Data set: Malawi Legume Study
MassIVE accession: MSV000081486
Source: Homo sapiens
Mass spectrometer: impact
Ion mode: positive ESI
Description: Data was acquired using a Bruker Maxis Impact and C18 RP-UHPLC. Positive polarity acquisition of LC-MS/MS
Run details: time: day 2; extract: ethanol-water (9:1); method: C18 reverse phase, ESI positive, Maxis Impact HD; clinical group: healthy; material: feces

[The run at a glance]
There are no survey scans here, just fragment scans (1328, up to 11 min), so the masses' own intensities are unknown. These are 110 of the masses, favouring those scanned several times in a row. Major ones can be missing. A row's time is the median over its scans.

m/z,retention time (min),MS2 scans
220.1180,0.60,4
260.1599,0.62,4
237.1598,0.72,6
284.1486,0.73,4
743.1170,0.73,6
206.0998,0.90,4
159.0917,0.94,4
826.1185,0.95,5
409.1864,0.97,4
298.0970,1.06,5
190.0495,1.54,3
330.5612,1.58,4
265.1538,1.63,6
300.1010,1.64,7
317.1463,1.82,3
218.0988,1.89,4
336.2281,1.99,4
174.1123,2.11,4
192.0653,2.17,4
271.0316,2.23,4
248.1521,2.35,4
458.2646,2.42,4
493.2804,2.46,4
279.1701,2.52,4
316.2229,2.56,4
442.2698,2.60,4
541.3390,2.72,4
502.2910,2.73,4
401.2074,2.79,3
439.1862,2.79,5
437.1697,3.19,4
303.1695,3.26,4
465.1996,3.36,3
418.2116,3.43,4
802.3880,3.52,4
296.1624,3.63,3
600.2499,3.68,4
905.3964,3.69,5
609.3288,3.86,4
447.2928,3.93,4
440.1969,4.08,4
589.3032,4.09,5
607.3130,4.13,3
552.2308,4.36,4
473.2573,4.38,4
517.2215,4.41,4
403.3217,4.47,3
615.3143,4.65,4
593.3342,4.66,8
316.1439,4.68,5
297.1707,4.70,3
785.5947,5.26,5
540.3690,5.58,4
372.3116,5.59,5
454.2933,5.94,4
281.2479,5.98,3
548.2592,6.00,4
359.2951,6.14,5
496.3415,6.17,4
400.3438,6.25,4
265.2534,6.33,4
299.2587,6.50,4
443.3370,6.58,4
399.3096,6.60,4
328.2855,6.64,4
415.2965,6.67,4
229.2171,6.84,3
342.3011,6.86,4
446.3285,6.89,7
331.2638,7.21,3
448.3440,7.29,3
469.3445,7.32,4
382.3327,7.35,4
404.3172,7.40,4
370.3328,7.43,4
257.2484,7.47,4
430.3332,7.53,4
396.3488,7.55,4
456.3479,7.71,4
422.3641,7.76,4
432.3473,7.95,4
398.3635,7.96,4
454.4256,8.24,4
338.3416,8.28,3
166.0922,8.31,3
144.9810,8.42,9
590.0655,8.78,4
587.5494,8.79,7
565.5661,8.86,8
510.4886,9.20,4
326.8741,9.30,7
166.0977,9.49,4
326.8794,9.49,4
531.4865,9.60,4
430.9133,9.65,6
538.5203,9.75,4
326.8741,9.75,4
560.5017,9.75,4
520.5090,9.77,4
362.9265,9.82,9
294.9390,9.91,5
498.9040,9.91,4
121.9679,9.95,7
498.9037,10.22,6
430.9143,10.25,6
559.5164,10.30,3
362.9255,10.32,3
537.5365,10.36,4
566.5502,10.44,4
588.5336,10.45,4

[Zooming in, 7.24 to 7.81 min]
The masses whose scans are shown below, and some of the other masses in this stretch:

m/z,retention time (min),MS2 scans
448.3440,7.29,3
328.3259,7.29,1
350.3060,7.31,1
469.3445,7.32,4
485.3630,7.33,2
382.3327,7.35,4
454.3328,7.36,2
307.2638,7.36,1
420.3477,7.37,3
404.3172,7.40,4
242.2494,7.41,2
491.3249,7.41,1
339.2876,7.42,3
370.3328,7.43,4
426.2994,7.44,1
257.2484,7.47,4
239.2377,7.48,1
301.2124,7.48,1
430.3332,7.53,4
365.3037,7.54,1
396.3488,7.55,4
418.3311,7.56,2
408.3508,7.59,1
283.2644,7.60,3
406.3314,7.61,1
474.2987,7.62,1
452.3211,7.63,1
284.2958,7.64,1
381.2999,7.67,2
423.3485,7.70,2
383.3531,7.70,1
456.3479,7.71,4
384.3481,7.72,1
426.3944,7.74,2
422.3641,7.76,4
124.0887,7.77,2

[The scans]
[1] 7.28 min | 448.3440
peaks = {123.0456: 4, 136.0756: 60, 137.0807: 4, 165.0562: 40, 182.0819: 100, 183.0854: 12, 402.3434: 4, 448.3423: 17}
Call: Composition C27H46NO4+; not identified further. Estimated probability 1.00. Likely class: Carboxylic acids and derivatives.
Fragment ions: m/z 448.3423 precursor; m/z 182.0819 C9H12NO3+; m/z 165.0562 C9H9O3+; m/z 136.0756 C8H10NO+; m/z 123.0456 C7H7O2+

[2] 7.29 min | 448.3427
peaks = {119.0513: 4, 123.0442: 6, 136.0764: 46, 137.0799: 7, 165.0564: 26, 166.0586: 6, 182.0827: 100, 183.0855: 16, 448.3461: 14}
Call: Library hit: CCCCCCCCCCCCCCCCCC(=O)NC(Cc1ccc(O)cc1)C(=O)O; C27H45NO4; [M+H]+. Chain, branch and double-bond positions are not determined.
Fragment ions: m/z 448.3461 precursor; m/z 182.0827 C9H12NO3+; m/z 165.0564 C9H9O3+; m/z 136.0764 C8H10NO+; m/z 123.0442 C7H7O2+

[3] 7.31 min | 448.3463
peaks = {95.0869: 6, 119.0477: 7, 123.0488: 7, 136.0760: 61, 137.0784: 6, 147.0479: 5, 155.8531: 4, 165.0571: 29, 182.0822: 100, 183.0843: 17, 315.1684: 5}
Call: Level 3: C27H45NO4 | [M+H]+ | C(CCCCCCCCCC)CCCCCCC(=O)NC(Cc1ccc(O)cc1)C(=O)O or isomer Chain, branch and double-bond positions are not determined.
Fragment ions: m/z 182.0822 C9H12NO3+; m/z 165.0571 C12H7N+•; m/z 136.0760 C8H10NO+; m/z 95.0869 C7H11+

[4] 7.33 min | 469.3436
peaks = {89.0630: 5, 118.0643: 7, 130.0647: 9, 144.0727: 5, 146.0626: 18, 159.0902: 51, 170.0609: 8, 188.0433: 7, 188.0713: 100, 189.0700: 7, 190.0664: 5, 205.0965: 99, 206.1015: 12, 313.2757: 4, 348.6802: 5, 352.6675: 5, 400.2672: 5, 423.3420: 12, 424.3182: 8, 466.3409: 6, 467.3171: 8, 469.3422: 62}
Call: Likely formula C29H44N2O3 ([M+H]+, ion C29H45N2O3+). Estimated probability 0.93. Likely class: Carboxylic acids and derivatives.
Fragment ions: m/z 469.3422 precursor; m/z 313.2757 C19H37O3+; m/z 205.0965 C11H13N2O2+; m/z 190.0664 C14H8N+; m/z 189.0700 C15H9+; m/z 188.0713 C11H10NO2+; m/z 170.0609 C11H8NO+; m/z 130.0647 C9H8N+; m/z 118.0643 C8H8N+

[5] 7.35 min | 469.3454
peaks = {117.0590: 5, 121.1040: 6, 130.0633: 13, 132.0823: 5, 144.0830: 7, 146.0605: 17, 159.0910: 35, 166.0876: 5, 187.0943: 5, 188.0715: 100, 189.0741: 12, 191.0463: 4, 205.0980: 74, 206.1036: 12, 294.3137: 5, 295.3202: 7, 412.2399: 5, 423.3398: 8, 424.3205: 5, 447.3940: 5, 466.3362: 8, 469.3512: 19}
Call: Composition C29H45N2O3+; not identified further. Estimated probability 1.00. Likely class: Carboxylic acids and derivatives.
Fragment ions: m/z 424.3205 C28H42NO2+ (loss of CH3NO); m/z 423.3398 C28H43N2O+ (loss of CH2O2); m/z 205.0980 C11H13N2O2+; m/z 191.0463 C9H7N2O3+; m/z 188.0715 C11H10NO2+; m/z 166.0876 C9H12NO2+; m/z 159.0910 C10H11N2+; m/z 146.0605 C9H8NO+; m/z 132.0823 C9H10N+

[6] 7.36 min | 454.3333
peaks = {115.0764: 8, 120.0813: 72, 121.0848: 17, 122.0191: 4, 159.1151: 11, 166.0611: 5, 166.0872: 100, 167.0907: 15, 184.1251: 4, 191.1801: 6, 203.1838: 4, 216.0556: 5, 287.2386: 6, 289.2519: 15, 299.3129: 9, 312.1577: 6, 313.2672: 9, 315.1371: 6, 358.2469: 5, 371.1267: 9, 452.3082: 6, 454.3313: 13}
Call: Likely formula C29H43NO3 ([M+H]+, ion C29H44NO3+). Estimated probability 0.98. Likely class: Carboxylic acids and derivatives.
Fragment ions: m/z 454.3313 precursor; m/z 289.2519 C20H33O+; m/z 287.2386 C20H31O+; m/z 191.1801 C14H23+; m/z 166.0872 C9H12NO2+; m/z 120.0813 C8H10N+; m/z 115.0764 C6H11O2+

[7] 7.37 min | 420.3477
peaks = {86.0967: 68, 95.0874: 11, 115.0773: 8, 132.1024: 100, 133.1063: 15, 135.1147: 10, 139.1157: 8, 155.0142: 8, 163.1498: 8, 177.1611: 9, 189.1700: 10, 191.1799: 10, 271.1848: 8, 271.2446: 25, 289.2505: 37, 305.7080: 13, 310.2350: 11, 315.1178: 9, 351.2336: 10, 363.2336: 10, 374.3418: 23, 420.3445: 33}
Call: Composition C26H46NO3+; not identified further. Estimated probability 1.00.
Fragment ions: m/z 420.3445 precursor; m/z 374.3418 C25H44NO+ (loss of CH2O2); m/z 271.2446 C20H31+; m/z 191.1799 C14H23+; m/z 163.1498 C12H19+; m/z 132.1024 C6H14NO2+; m/z 86.0967 C5H12N+

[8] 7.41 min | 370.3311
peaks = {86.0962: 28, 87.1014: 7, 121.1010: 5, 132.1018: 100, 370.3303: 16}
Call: Likely formula C22H43NO3 ([M+H]+, ion C22H44NO3+). Estimated probability 0.94. Likely class: Carboxylic acids and derivatives.
Fragment ions: m/z 370.3303 precursor; m/z 132.1018 C6H14NO2+; m/z 121.1010 C9H13+; m/z 86.0962 C5H12N+

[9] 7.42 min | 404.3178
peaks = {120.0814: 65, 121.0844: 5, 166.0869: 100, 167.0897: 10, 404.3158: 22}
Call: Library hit: Phe-C16:0; C25H41NO3; [M+H]+; CCCCCCCCCCCCCCCC(=O)NC(Cc1ccccc1)C(=O)O. Alternative with the same formula: FA 16:0 amide of phenylalanine.
Fragment ions: m/z 404.3158 precursor; m/z 166.0869 C9H12NO2+; m/z 120.0814 C8H10N+

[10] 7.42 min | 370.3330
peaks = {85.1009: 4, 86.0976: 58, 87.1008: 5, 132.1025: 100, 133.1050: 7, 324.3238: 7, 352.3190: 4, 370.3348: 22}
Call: Likely formula C22H43NO3 ([M+H]+, ion C22H44NO3+). Estimated probability 0.97. Likely class: Carboxylic acids and derivatives.
Fragment ions: m/z 370.3348 precursor; m/z 132.1025 C6H14NO2+; m/z 86.0976 C5H12N+; m/z 85.1009 C6H13+

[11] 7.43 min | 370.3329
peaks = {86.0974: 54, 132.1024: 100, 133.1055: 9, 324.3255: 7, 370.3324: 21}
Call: Level 2: Leu-C16:0 | C22H43NO3 | [M+H]+ | CCCCCCCCCCCCCCCC(=O)NC(CC(C)C)C(=O)O Chain, branch and double-bond positions are not determined.
Fragment ions: m/z 370.3324 precursor; m/z 324.3255 C21H42NO+ (loss of CH2O2); m/z 132.1024 C6H14NO2+; m/z 86.0974 C5H12N+

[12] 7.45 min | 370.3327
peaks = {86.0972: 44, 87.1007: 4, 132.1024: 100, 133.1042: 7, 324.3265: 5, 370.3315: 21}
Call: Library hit: Leu-C16:0; C22H43NO3; [M+H]+; CCCCCCCCCCCCCCCC(=O)NC(CC(C)C)C(=O)O. The spectrum does not place double bonds or branches.
Fragment ions: m/z 370.3315 precursor; m/z 324.3265 C21H42NO+ (loss of CH2O2); m/z 132.1024 C6H14NO2+; m/z 86.0972 C5H12N+

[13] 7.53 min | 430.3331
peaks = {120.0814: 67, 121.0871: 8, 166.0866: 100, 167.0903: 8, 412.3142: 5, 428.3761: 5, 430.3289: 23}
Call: Likely formula C27H43NO3 ([M+H]+, ion C27H44NO3+). Estimated probability 0.96. Likely class: Carboxylic acids and derivatives.
Fragment ions: m/z 430.3289 precursor; m/z 166.0866 C9H12NO2+; m/z 120.0814 C8H10N+

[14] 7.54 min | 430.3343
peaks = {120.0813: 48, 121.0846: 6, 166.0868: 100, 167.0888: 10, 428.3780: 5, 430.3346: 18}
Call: Likely formula C27H43NO3 ([M+H]+, ion C27H44NO3+). Estimated probability 0.97. Likely class: Carboxylic acids and derivatives.
Fragment ions: m/z 430.3346 precursor; m/z 166.0868 C9H12NO2+; m/z 120.0813 C8H10N+

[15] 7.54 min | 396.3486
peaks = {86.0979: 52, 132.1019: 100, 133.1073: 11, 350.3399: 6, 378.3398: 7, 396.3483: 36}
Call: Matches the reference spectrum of FA 18:1 amide of leucine: C24H45NO3, ion [M+H]+. Double-bond position and branching are not determined. Class: N-acyl amide.
Fragment ions: m/z 396.3483 precursor; m/z 132.1019 C6H14NO2+; m/z 86.0979 C5H12N+

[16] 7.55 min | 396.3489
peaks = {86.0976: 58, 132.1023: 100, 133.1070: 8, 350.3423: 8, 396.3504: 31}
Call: C24H45NO3, seen as [M+H]+: FA 18:1 amide of leucine. The chain is known only by its carbons and double bonds. Class: N-acyl amide.
Fragment ions: m/z 396.3504 precursor; m/z 350.3423 C23H44NO+ (loss of CH2O2); m/z 132.1023 C6H14NO2+; m/z 86.0976 C5H12N+

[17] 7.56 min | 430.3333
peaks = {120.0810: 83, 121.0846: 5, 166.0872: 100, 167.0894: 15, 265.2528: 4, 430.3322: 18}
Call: Likely formula C27H43NO3 ([M+H]+, ion C27H44NO3+). Estimated probability 0.98. Likely class: Carboxylic acids and derivatives.
Fragment ions: m/z 430.3322 precursor; m/z 265.2528 C18H33O+; m/z 166.0872 C9H12NO2+; m/z 120.0810 C8H10N+

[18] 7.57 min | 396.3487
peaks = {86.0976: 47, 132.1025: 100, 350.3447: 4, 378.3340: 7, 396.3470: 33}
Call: Lipid FA 18:1 amide of leucine (C24H45NO3, [M+H]+), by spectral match. Class: N-acyl amide.
Fragment ions: m/z 396.3470 precursor; m/z 350.3447 C23H44NO+ (loss of CH2O2); m/z 132.1025 C6H14NO2+; m/z 86.0976 C5H12N+

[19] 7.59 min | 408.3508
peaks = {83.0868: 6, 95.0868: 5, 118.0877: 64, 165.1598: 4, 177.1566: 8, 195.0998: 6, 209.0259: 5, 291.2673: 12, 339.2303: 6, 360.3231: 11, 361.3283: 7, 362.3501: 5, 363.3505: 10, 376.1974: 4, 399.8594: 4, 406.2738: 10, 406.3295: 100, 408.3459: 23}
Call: Low-mass fragments fit 118.0877 C5H12NO2+, 83.0868 C6H11+. Formula: undetermined. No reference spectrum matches.

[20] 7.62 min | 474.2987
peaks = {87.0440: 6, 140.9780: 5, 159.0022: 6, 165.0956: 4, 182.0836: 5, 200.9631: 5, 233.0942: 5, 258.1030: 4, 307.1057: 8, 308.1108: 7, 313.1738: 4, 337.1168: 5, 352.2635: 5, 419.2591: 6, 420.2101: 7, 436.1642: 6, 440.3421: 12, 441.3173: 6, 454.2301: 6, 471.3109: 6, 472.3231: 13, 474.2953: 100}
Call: Ion formula probably C29H41NNaO3+. Another ion of the same compound would help confirm this.

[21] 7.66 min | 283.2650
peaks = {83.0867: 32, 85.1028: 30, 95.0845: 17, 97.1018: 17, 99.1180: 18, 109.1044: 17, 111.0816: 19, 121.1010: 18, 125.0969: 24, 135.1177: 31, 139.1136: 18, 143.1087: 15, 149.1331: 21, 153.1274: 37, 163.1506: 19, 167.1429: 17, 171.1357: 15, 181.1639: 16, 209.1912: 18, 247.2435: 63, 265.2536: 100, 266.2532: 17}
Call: Composition C18H35O2+; not identified further. Estimated probability 1.00.
Fragment ions: m/z 265.2536 C18H33O+ (loss of H2O); m/z 247.2435 C18H31+ (loss of 2 H2O); m/z 209.1912 C14H25O+ (loss of C4H10O); m/z 167.1429 C11H19O+; m/z 153.1274 C10H17O+; m/z 149.1331 C11H17+; m/z 135.1177 C10H15+; m/z 125.0969 C8H13O+; m/z 121.1010 C9H13+; m/z 111.0816 C7H11O+; m/z 99.1180 C7H15+; m/z 97.1018 C7H13+; m/z 83.0867 C6H11+

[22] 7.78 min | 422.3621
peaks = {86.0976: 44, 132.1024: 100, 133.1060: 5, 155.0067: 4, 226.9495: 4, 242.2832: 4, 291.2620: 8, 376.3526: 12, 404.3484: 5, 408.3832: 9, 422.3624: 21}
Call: Likely formula C26H47NO3 ([M+H]+, ion C26H48NO3+). Estimated probability 0.92. Likely class: Carboxylic acids and derivatives.
Fragment ions: m/z 422.3624 precursor; m/z 242.2832 C16H36N+; m/z 132.1024 C6H14NO2+; m/z 86.0976 C5H12N+

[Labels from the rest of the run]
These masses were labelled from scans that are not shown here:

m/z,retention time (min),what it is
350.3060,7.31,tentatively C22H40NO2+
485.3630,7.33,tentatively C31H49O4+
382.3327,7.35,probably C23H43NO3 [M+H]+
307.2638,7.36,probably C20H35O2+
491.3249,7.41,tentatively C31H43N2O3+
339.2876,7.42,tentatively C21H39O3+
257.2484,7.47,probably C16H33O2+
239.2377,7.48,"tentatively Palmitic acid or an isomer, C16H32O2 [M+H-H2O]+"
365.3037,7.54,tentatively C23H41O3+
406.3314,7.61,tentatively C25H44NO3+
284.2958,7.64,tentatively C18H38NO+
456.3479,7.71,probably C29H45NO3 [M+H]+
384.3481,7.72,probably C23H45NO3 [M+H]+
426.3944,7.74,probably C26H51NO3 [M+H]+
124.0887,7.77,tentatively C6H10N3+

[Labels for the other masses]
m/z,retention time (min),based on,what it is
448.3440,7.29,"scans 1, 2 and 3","putatively CCCCCCCCCCCCCCCCCC(=O)NC(Cc1ccc(O)cc1)C(=O)O or an isomer, C27H45NO4 [M+H]+"
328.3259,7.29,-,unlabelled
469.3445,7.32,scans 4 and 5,probably C29H44N2O3 [M+H]+
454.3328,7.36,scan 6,probably C29H43NO3 [M+H]+
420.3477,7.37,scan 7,C26H46NO3+
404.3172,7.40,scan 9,"putatively Phe-C16:0 or an isomer, C25H41NO3 [M+H]+"
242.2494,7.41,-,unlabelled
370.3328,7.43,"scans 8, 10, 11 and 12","putatively Leu-C16:0 or an isomer, C22H43NO3 [M+H]+"
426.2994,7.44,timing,probably [M+Na]+ of the molecule that gives 404.3172 (putatively Phe-C16:0 or an isomer)
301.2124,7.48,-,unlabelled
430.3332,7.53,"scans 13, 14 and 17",probably C27H43NO3 [M+H]+
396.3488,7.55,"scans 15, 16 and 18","putatively FA 18:1 amide of leucine, C24H45NO3 [M+H]+"
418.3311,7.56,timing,probably [M+Na]+ of the molecule that gives 396.3488 (putatively FA 18:1 amide of leucine)
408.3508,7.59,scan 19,unlabelled
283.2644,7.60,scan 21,C18H35O2+
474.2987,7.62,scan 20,tentatively C29H41NNaO3+
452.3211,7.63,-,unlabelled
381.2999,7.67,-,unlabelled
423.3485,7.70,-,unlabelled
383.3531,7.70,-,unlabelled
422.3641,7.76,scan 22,probably C26H47NO3 [M+H]+

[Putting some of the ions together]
- At 7.40 min, 2 masses probably come from one molecule, putatively Phe-C16:0 or an isomer (C25H41NO3): 404.3172 [M+H]+ and 426.2994 [M+Na]+.
- At 7.55 min, 2 masses probably come from one molecule, putatively FA 18:1 amide of leucine (C24H45NO3): 396.3488 [M+H]+ and 418.3311 [M+Na]+.